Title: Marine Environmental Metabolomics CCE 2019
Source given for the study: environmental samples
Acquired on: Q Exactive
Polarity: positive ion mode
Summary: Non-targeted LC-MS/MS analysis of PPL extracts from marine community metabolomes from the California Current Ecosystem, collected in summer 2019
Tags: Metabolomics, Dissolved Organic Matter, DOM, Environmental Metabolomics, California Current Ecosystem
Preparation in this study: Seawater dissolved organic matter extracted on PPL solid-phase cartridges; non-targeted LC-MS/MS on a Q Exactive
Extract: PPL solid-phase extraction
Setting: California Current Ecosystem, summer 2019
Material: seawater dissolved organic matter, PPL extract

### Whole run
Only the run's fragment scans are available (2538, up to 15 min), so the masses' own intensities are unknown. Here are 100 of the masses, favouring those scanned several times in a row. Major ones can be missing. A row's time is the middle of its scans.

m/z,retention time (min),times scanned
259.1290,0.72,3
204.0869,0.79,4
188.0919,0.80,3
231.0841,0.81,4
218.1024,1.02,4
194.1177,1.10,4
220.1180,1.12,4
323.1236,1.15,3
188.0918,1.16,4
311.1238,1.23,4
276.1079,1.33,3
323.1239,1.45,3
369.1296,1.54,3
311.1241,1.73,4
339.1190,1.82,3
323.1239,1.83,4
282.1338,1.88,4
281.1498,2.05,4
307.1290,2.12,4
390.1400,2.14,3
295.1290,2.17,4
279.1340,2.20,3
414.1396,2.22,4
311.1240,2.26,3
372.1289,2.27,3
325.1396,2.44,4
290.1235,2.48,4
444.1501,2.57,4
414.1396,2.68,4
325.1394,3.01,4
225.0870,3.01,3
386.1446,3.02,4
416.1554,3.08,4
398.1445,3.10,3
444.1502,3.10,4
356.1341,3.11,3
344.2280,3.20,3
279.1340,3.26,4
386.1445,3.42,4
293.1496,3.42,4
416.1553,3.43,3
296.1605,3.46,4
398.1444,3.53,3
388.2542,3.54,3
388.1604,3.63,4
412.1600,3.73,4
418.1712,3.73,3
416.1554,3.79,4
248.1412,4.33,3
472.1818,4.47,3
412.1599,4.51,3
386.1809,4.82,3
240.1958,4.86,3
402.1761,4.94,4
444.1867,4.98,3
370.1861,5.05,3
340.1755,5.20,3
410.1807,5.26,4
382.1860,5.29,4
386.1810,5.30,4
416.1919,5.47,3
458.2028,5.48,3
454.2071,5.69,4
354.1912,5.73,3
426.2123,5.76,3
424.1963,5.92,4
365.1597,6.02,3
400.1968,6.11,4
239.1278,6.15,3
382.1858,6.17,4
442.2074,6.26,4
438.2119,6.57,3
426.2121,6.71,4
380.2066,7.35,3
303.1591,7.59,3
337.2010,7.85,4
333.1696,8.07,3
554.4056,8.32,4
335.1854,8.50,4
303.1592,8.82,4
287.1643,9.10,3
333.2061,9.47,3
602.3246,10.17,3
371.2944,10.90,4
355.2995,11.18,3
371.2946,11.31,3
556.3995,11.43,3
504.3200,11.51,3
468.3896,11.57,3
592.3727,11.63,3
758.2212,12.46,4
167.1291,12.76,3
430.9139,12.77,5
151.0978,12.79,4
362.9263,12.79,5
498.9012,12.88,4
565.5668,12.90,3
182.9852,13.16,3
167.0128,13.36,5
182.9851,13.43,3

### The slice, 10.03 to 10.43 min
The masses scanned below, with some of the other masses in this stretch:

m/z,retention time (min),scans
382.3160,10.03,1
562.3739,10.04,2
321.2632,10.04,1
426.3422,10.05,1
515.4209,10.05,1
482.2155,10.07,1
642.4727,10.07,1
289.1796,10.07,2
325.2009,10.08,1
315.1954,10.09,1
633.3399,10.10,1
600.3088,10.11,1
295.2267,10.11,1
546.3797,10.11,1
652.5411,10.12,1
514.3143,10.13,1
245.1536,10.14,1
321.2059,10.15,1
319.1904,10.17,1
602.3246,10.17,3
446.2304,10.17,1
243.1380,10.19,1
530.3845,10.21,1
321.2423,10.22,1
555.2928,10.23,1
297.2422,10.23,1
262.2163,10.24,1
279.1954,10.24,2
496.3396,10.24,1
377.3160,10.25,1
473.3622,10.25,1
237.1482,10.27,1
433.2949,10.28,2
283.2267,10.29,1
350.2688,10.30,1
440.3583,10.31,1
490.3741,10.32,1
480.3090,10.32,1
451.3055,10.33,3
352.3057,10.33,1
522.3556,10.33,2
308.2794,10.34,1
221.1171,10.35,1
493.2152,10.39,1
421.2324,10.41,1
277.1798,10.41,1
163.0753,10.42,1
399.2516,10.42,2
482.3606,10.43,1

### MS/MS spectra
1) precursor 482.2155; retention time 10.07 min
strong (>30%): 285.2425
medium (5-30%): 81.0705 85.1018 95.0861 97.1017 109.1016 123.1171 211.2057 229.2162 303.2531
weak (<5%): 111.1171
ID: Low-mass fragments fit 123.1171 C9H15+, 109.1016 C8H13+, 97.1017 C7H13+, 95.0861 C7H11+, 85.1018 C6H13+. Formula candidates: C20H37NO10P+, score 0.23. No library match.

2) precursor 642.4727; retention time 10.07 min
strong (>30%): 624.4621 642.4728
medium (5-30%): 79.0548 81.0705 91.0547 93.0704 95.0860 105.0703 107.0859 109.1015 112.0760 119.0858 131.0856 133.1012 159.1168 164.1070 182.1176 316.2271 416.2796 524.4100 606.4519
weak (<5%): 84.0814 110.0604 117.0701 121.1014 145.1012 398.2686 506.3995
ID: Composition C39H64NO6+; not identified further. Estimated probability 0.97.
Assigned peaks:
  642.4728 = precursor
  624.4621 = C39H62NO5+ (loss of H2O)
  606.4519 = C39H60NO4+ (loss of 2 H2O)
  524.4100 = C34H54NO3+
  506.3995 = C34H52NO2+
  416.2796 = C25H38NO4+
  398.2686 = C25H36NO3+
  316.2271 = C20H30NO2+
  182.1176 = C10H16NO2+
  164.1070 = C10H14NO+
  159.1168 = C12H15+
  131.0856 = C10H11+
  119.0858 = C9H11+
  117.0701 = C9H9+
  112.0760 = C6H10NO+
  110.0604 = C6H8NO+
  109.1015 = C8H13+
  107.0859 = C8H11+
  105.0703 = C8H9+
  95.0860 = C7H11+
  93.0704 = C7H9+
  91.0547 = C7H7+
  84.0814 = C5H10N+
  81.0705 = C6H9+
  79.0548 = C6H7+

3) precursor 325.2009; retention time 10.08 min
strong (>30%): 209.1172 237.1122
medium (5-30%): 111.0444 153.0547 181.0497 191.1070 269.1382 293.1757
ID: Ion C18H29O5+, likely [M+H]+ of C18H28O5; structure open. Estimated probability 0.83.
Assigned peaks:
  293.1757 = C17H25O4+ (loss of CH4O)
  269.1382 = C14H21O5+ (loss of C4H8)
  237.1122 = C13H17O4+ (loss of C5H12O)
  209.1172 = C12H17O3+
  191.1070 = C12H15O2+
  181.0497 = C9H9O4+
  153.0547 = C8H9O3+
  111.0444 = C6H7O2+

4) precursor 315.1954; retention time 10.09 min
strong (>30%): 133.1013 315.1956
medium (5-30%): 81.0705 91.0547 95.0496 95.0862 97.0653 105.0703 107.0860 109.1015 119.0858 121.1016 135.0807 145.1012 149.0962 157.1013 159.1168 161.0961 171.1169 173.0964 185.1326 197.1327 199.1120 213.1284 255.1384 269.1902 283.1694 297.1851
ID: Composition C20H27O3+; not identified further. Estimated probability 1.00.
Assigned peaks:
  315.1956 = precursor
  297.1851 = C20H25O2+ (loss of H2O)
  283.1694 = C19H23O2+ (loss of CH4O)
  269.1902 = C19H25O+ (loss of CH2O2)
  255.1384 = C17H19O2+ (loss of C3H8O)
  213.1284 = C15H17O+
  199.1120 = C14H15O+
  197.1327 = C15H17+
  185.1326 = C14H17+
  173.0964 = C12H13O+
  171.1169 = C13H15+
  161.0961 = C11H13O+
  159.1168 = C12H15+
  149.0962 = C10H13O+
  135.0807 = C9H11O+
  119.0858 = C9H11+
  109.1015 = C8H13+
  107.0860 = C8H11+
  105.0703 = C8H9+
  97.0653 = C6H9O+
  95.0862 = C7H11+
  95.0496 = C6H7O+
  91.0547 = C7H7+
  81.0705 = C6H9+

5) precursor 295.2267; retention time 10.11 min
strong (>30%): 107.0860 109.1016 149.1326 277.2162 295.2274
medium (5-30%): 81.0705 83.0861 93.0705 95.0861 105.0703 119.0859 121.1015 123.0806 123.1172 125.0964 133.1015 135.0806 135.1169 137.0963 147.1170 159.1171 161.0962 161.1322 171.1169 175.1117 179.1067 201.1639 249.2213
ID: Composition C18H31O3+; not identified further. Estimated probability 1.00.
Assigned peaks:
  295.2274 = precursor
  277.2162 = C18H29O2+ (loss of H2O)
  249.2213 = C17H29O+ (loss of CH2O2)
  201.1639 = C15H21+
  179.1067 = C11H15O2+
  161.1322 = C12H17+
  161.0962 = C11H13O+
  159.1171 = C12H15+
  149.1326 = C11H17+
  147.1170 = C11H15+
  137.0963 = C9H13O+
  135.1169 = C10H15+
  135.0806 = C9H11O+
  125.0964 = C8H13O+
  123.1172 = C9H15+
  123.0806 = C8H11O+
  119.0859 = C9H11+
  109.1016 = C8H13+
  107.0860 = C8H11+
  105.0703 = C8H9+
  95.0861 = C7H11+
  93.0705 = C7H9+
  83.0861 = C6H11+
  81.0705 = C6H9+

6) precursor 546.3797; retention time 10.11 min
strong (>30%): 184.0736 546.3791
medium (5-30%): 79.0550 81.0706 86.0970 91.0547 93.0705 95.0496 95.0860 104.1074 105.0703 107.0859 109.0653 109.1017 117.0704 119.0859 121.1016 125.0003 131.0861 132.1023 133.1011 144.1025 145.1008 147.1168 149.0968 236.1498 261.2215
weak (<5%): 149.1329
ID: lyso-DGTS or lyso-DGTA betaine lipid; LDGTS 22:6; C32H51NO6; [M+H]+.
Assigned peaks:
  546.3791 = precursor
  261.2215 = C18H29O+
  236.1498 = C10H22NO5+
  149.1329 = C11H17+
  149.0968 = C10H13O+
  147.1168 = C11H15+
  144.1025 = C7H14NO2+
  132.1023 = C6H14NO2+
  131.0861 = C10H11+
  119.0859 = C9H11+
  117.0704 = C9H9+
  109.1017 = C8H13+
  109.0653 = C7H9O+
  107.0859 = C8H11+
  105.0703 = C8H9+
  95.0860 = C7H11+
  95.0496 = C6H7O+
  93.0705 = C7H9+
  91.0547 = C7H7+
  81.0706 = C6H9+
  79.0550 = C6H7+

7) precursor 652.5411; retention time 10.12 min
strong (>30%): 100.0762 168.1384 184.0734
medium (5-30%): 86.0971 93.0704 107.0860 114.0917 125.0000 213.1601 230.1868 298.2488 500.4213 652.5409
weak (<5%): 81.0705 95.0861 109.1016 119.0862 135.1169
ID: Low-mass fragments fit 168.1384 C10H18NO+, 114.0917 C6H12NO+, 107.0860 C8H11+, 100.0762 C5H10NO+, 93.0704 C7H9+, 86.0971 C5H12N+. No formula scored well. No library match.

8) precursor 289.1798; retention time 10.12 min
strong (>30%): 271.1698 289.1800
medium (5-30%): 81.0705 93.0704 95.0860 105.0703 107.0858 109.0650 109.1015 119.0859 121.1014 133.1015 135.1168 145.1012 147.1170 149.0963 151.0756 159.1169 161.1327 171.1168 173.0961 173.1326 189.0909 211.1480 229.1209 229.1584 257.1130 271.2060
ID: Composition C18H25O3+; not identified further. Estimated probability 1.00.
Assigned peaks:
  289.1800 = precursor
  271.1698 = C18H23O2+ (loss of H2O)
  229.1584 = C16H21O+ (loss of C2H4O2)
  211.1480 = C16H19+ (loss of C2H6O3)
  189.0909 = C12H13O2+
  173.1326 = C13H17+
  173.0961 = C12H13O+
  171.1168 = C13H15+
  161.1327 = C12H17+
  159.1169 = C12H15+
  151.0756 = C9H11O2+
  149.0963 = C10H13O+
  147.1170 = C11H15+
  135.1168 = C10H15+
  119.0859 = C9H11+
  109.1015 = C8H13+
  109.0650 = C7H9O+
  107.0858 = C8H11+
  105.0703 = C8H9+
  95.0860 = C7H11+
  93.0704 = C7H9+
  81.0705 = C6H9+

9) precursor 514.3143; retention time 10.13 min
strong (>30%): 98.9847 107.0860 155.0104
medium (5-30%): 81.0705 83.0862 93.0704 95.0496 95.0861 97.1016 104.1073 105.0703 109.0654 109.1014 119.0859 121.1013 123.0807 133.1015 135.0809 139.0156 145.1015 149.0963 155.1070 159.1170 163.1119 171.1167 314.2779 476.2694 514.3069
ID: Ion C23H49NO9P+, likely [M+H]+ of C23H48NO9P; structure open. Estimated probability 0.94. Likely class: Glycerophospholipids.
Assigned peaks:
  171.1167 = C13H15+
  163.1119 = C11H15O+
  159.1170 = C12H15+
  155.1070 = C9H15O2+
  155.0104 = C3H8O5P+
  149.0963 = C10H13O+
  139.0156 = C3H8O4P+
  135.0809 = C9H11O+
  123.0807 = C8H11O+
  119.0859 = C9H11+
  109.1014 = C8H13+
  109.0654 = C7H9O+
  107.0860 = C8H11+
  105.0703 = C8H9+
  104.1073 = C5H14NO+
  98.9847 = H4O4P+
  97.1016 = C7H13+
  95.0861 = C7H11+
  95.0496 = C6H7O+
  93.0704 = C7H9+
  83.0862 = C6H11+
  81.0705 = C6H9+

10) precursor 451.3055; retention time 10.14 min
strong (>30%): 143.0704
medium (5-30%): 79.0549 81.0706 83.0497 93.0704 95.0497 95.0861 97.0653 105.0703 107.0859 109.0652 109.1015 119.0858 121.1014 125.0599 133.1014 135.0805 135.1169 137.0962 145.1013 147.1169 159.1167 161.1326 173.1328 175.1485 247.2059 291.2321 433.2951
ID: Composition C26H43O6+; not identified further. Estimated probability 0.97.
Assigned peaks:
  433.2951 = C26H41O5+ (loss of H2O)
  291.2321 = C19H31O2+
  247.2059 = C17H27O+
  175.1485 = C13H19+
  173.1328 = C13H17+
  161.1326 = C12H17+
  159.1167 = C12H15+
  147.1169 = C11H15+
  143.0704 = C7H11O3+
  137.0962 = C9H13O+
  135.1169 = C10H15+
  135.0805 = C9H11O+
  125.0599 = C7H9O2+
  119.0858 = C9H11+
  109.1015 = C8H13+
  109.0652 = C7H9O+
  107.0859 = C8H11+
  105.0703 = C8H9+
  97.0653 = C6H9O+
  95.0861 = C7H11+
  95.0497 = C6H7O+
  93.0704 = C7H9+
  83.0497 = C5H7O+
  81.0706 = C6H9+
  79.0549 = C6H7+

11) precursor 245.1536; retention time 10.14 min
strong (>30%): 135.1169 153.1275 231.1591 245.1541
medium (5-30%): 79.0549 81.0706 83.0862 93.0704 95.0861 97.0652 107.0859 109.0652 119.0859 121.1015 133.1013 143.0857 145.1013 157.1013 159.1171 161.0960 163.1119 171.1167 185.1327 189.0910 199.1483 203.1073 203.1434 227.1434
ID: Composition C16H21O2+; not identified further. Estimated probability 0.99.
Assigned peaks:
  245.1541 = precursor
  227.1434 = C16H19O+ (loss of H2O)
  203.1434 = C14H19O+ (loss of C2H2O)
  203.1073 = C13H15O2+ (loss of C3H6)
  199.1483 = C15H19+ (loss of CH2O2)
  189.0910 = C12H13O2+ (loss of C4H8)
  185.1327 = C14H17+ (loss of C2H4O2)
  171.1167 = C13H15+ (loss of C3H6O2)
  163.1119 = C11H15O+ (loss of C5H6O)
  161.0960 = C11H13O+ (loss of C5H8O)
  159.1171 = C12H15+ (loss of C4H6O2)
  153.1275 = C10H17O+ (loss of C6H4O)
  143.0857 = C11H11+
  135.1169 = C10H15+
  119.0859 = C9H11+
  109.0652 = C7H9O+
  107.0859 = C8H11+
  97.0652 = C6H9O+
  95.0861 = C7H11+
  93.0704 = C7H9+
  83.0862 = C6H11+
  81.0706 = C6H9+
  79.0549 = C6H7+

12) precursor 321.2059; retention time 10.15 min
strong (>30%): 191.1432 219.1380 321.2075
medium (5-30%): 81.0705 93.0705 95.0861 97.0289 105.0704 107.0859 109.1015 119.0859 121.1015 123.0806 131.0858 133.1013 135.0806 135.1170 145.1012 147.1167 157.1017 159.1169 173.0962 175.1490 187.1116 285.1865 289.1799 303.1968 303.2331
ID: Composition C19H29O4+; not identified further. Estimated probability 1.00.
Assigned peaks:
  321.2075 = precursor
  303.1968 = C19H27O3+ (loss of H2O)
  289.1799 = C18H25O3+ (loss of CH4O)
  219.1380 = C14H19O2+
  191.1432 = C13H19O+
  187.1116 = C13H15O+
  175.1490 = C13H19+
  173.0962 = C12H13O+
  159.1169 = C12H15+
  147.1167 = C11H15+
  135.1170 = C10H15+
  135.0806 = C9H11O+
  131.0858 = C10H11+
  123.0806 = C8H11O+
  119.0859 = C9H11+
  109.1015 = C8H13+
  107.0859 = C8H11+
  105.0704 = C8H9+
  97.0289 = C5H5O2+
  95.0861 = C7H11+
  93.0705 = C7H9+
  81.0705 = C6H9+

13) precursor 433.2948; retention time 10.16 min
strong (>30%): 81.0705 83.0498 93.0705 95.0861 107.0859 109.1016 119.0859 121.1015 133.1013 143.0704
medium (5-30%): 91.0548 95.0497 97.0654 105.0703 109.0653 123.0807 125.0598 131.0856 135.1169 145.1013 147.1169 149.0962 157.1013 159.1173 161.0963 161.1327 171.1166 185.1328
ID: Composition C26H41O5+; not identified further. Estimated probability 1.00.
Assigned peaks:
  185.1328 = C14H17+
  171.1166 = C13H15+
  161.1327 = C12H17+
  161.0963 = C11H13O+
  159.1173 = C12H15+
  149.0962 = C10H13O+
  147.1169 = C11H15+
  143.0704 = C7H11O3+
  135.1169 = C10H15+
  131.0856 = C10H11+
  125.0598 = C7H9O2+
  123.0807 = C8H11O+
  119.0859 = C9H11+
  109.1016 = C8H13+
  109.0653 = C7H9O+
  107.0859 = C8H11+
  105.0703 = C8H9+
  97.0654 = C6H9O+
  95.0861 = C7H11+
  95.0497 = C6H7O+
  93.0705 = C7H9+
  91.0548 = C7H7+
  83.0498 = C5H7O+
  81.0705 = C6H9+

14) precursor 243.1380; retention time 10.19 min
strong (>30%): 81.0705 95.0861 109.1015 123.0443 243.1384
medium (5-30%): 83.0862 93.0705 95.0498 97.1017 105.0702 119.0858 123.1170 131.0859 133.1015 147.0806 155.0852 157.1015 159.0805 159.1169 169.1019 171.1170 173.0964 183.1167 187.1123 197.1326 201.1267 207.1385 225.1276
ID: Composition C16H19O2+; not identified further. Estimated probability 0.99.
Assigned peaks:
  243.1384 = precursor
  225.1276 = C16H17O+ (loss of H2O)
  197.1326 = C15H17+ (loss of CH2O2)
  187.1123 = C13H15O+ (loss of C3H4O)
  183.1167 = C14H15+ (loss of C2H4O2)
  173.0964 = C12H13O+ (loss of C4H6O)
  171.1170 = C13H15+ (loss of C3H4O2)
  169.1019 = C13H13+ (loss of C3H6O2)
  159.1169 = C12H15+ (loss of C4H4O2)
  159.0805 = C11H11O+ (loss of C5H8O)
  155.0852 = C12H11+ (loss of C4H8O2)
  147.0806 = C10H11O+ (loss of C6H8O)
  131.0859 = C10H11+
  123.1170 = C9H15+
  123.0443 = C7H7O2+
  119.0858 = C9H11+
  109.1015 = C8H13+
  105.0702 = C8H9+
  97.1017 = C7H13+
  95.0861 = C7H11+
  95.0498 = C6H7O+
  93.0705 = C7H9+
  83.0862 = C6H11+
  81.0705 = C6H9+

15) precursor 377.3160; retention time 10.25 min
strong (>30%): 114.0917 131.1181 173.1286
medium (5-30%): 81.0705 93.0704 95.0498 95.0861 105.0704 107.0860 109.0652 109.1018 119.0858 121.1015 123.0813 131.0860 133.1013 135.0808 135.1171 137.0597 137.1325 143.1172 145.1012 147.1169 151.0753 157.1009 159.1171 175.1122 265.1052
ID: Ion C23H41N2O2+, likely [M+H]+ of C23H40N2O2; structure open. Estimated probability 0.95.
Assigned peaks:
  175.1122 = C12H15O+
  173.1286 = C8H17N2O2+
  159.1171 = C12H15+
  151.0753 = C9H11O2+
  147.1169 = C11H15+
  143.1172 = C7H15N2O+
  137.1325 = C10H17+
  137.0597 = C8H9O2+
  135.1171 = C10H15+
  135.0808 = C9H11O+
  131.1181 = C6H15N2O+
  131.0860 = C10H11+
  123.0813 = C8H11O+
  119.0858 = C9H11+
  114.0917 = C6H12NO+
  109.1018 = C8H13+
  109.0652 = C7H9O+
  107.0860 = C8H11+
  105.0704 = C8H9+
  95.0861 = C7H11+
  95.0498 = C6H7O+
  93.0704 = C7H9+
  81.0705 = C6H9+

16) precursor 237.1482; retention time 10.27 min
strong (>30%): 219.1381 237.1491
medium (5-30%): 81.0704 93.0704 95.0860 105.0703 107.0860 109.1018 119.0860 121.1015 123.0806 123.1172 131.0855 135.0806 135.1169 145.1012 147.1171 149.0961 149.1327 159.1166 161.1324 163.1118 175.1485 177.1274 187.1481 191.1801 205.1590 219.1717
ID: Ion C14H21O3+, likely [M+H]+ of C14H20O3; structure open. Estimated probability 0.70.
Assigned peaks:
  237.1491 = precursor
  219.1381 = C14H19O2+ (loss of H2O)
  177.1274 = C12H17O+ (loss of C2H4O2)
  175.1485 = C13H19+ (loss of CH2O3)
  163.1118 = C11H15O+ (loss of C3H6O2)
  161.1324 = C12H17+ (loss of C2H4O3)
  159.1166 = C12H15+ (loss of C2H6O3)
  149.1327 = C11H17+ (loss of C3H4O3)
  149.0961 = C10H13O+ (loss of C4H8O2)
  147.1171 = C11H15+ (loss of C3H6O3)
  135.1169 = C10H15+
  135.0806 = C9H11O+
  131.0855 = C10H11+
  123.1172 = C9H15+
  123.0806 = C8H11O+
  119.0860 = C9H11+
  109.1018 = C8H13+
  107.0860 = C8H11+
  105.0703 = C8H9+
  95.0860 = C7H11+
  93.0704 = C7H9+
  81.0704 = C6H9+

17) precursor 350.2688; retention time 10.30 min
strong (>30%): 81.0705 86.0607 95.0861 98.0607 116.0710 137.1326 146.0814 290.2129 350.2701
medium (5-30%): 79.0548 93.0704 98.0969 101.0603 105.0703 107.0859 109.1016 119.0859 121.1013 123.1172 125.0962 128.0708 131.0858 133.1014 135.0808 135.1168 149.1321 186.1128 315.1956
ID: Composition C21H36NO3+; not identified further. Estimated probability 1.00.
Assigned peaks:
  350.2701 = precursor
  290.2129 = C18H28NO2+ (loss of C3H8O)
  186.1128 = C9H16NO3+
  149.1321 = C11H17+
  146.0814 = C6H12NO3+
  137.1326 = C10H17+
  135.1168 = C10H15+
  135.0808 = C9H11O+
  131.0858 = C10H11+
  128.0708 = C6H10NO2+
  125.0962 = C8H13O+
  123.1172 = C9H15+
  119.0859 = C9H11+
  116.0710 = C5H10NO2+
  109.1016 = C8H13+
  107.0859 = C8H11+
  105.0703 = C8H9+
  101.0603 = C5H9O2+
  98.0969 = C6H12N+
  98.0607 = C5H8NO+
  95.0861 = C7H11+
  93.0704 = C7H9+
  86.0607 = C4H8NO+
  81.0705 = C6H9+
  79.0548 = C6H7+

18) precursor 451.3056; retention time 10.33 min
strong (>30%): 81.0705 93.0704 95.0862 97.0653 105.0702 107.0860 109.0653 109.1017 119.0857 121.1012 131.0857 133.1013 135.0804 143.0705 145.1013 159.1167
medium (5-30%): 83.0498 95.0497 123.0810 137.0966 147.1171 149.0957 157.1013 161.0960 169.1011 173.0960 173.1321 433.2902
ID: Composition C26H43O6+; not identified further. Estimated probability 0.98.
Assigned peaks:
  173.1321 = C13H17+
  173.0960 = C12H13O+
  169.1011 = C13H13+
  161.0960 = C11H13O+
  159.1167 = C12H15+
  149.0957 = C10H13O+
  147.1171 = C11H15+
  143.0705 = C7H11O3+
  137.0966 = C9H13O+
  135.0804 = C9H11O+
  131.0857 = C10H11+
  123.0810 = C8H11O+
  119.0857 = C9H11+
  109.1017 = C8H13+
  109.0653 = C7H9O+
  107.0860 = C8H11+
  105.0702 = C8H9+
  97.0653 = C6H9O+
  95.0862 = C7H11+
  95.0497 = C6H7O+
  93.0704 = C7H9+
  83.0498 = C5H7O+
  81.0705 = C6H9+

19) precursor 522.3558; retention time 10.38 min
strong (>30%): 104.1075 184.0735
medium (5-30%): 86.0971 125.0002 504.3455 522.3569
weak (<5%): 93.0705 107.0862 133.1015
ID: [M+H]+ of LPC 18:1, C26H52NO7P (rule-based lipid annotation).
Assigned peaks:
  522.3569 = precursor
  504.3455 = C26H51NO6P+ (loss of H2O)
  184.0735 = C5H15NO4P+
  125.0002 = C2H6O4P+
  107.0862 = C8H11+
  104.1075 = C5H14NO+
  93.0705 = C7H9+
  86.0971 = C5H12N+

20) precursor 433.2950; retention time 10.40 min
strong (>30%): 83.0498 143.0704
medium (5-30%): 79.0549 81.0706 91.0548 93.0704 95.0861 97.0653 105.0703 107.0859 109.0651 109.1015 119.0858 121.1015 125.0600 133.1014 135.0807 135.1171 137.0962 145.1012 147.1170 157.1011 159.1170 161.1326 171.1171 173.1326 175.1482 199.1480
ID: Composition C26H41O5+; not identified further. Estimated probability 1.00.
Assigned peaks:
  199.1480 = C15H19+
  175.1482 = C13H19+
  173.1326 = C13H17+
  171.1171 = C13H15+
  161.1326 = C12H17+
  159.1170 = C12H15+
  147.1170 = C11H15+
  143.0704 = C7H11O3+
  137.0962 = C9H13O+
  135.1171 = C10H15+
  135.0807 = C9H11O+
  125.0600 = C7H9O2+
  119.0858 = C9H11+
  109.1015 = C8H13+
  109.0651 = C7H9O+
  107.0859 = C8H11+
  105.0703 = C8H9+
  97.0653 = C6H9O+
  95.0861 = C7H11+
  93.0704 = C7H9+
  91.0548 = C7H7+
  83.0498 = C5H7O+
  81.0706 = C6H9+
  79.0549 = C6H7+

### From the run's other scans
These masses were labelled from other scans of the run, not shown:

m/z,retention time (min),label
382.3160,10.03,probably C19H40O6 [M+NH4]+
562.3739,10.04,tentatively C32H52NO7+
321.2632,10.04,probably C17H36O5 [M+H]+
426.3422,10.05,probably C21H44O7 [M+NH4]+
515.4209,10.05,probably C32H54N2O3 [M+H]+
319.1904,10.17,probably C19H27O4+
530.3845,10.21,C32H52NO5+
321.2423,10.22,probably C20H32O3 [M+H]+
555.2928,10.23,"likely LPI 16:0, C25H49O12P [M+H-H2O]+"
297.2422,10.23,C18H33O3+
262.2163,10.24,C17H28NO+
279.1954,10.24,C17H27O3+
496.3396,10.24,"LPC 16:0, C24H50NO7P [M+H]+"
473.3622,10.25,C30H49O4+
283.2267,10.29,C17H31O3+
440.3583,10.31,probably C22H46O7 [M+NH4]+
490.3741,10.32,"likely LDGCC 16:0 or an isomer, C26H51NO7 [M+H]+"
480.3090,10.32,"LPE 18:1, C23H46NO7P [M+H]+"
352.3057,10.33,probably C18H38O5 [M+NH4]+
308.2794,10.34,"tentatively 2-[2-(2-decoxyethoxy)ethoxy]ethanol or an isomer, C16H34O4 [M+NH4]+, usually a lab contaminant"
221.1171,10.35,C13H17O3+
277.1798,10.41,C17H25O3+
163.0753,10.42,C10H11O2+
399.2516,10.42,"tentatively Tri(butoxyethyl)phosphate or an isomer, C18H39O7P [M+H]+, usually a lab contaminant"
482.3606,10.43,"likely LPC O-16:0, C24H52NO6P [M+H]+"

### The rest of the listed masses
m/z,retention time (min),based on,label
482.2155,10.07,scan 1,no label
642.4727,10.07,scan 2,C39H64NO6+
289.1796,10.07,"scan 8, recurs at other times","C18H25O3+ (perhaps background, or a peak's tail)"
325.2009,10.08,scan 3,probably C18H28O5 [M+H]+
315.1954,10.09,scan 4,C20H27O3+
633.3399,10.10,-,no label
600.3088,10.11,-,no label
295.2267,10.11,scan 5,C18H31O3+
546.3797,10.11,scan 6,"LDGTS 22:6, C32H51NO6 [M+H]+"
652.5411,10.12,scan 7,no label
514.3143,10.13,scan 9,probably C23H48NO9P [M+H]+
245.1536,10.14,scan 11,C16H21O2+
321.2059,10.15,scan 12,C19H29O4+
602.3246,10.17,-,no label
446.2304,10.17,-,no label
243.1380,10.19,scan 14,C16H19O2+
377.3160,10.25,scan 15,probably C23H40N2O2 [M+H]+
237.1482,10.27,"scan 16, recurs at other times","probably C14H20O3 [M+H]+ (perhaps background, or a peak's tail)"
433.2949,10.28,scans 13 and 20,C26H41O5+
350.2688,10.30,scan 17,C21H36NO3+
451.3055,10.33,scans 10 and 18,C26H43O6+
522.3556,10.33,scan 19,"LPC 18:1, C26H52NO7P [M+H]+"
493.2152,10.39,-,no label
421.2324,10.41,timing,"probably [M+Na]+ of the molecule that gives 399.2516 (tentatively Tri(butoxyethyl)phosphate or an isomer), usually a lab contaminant"

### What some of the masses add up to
- At 10.42 min, 2 masses probably come from one molecule, tentatively Tri(butoxyethyl)phosphate or an isomer (C18H39O7P), usually a lab contaminant: 399.2516 [M+H]+ and 421.2324 [M+Na]+.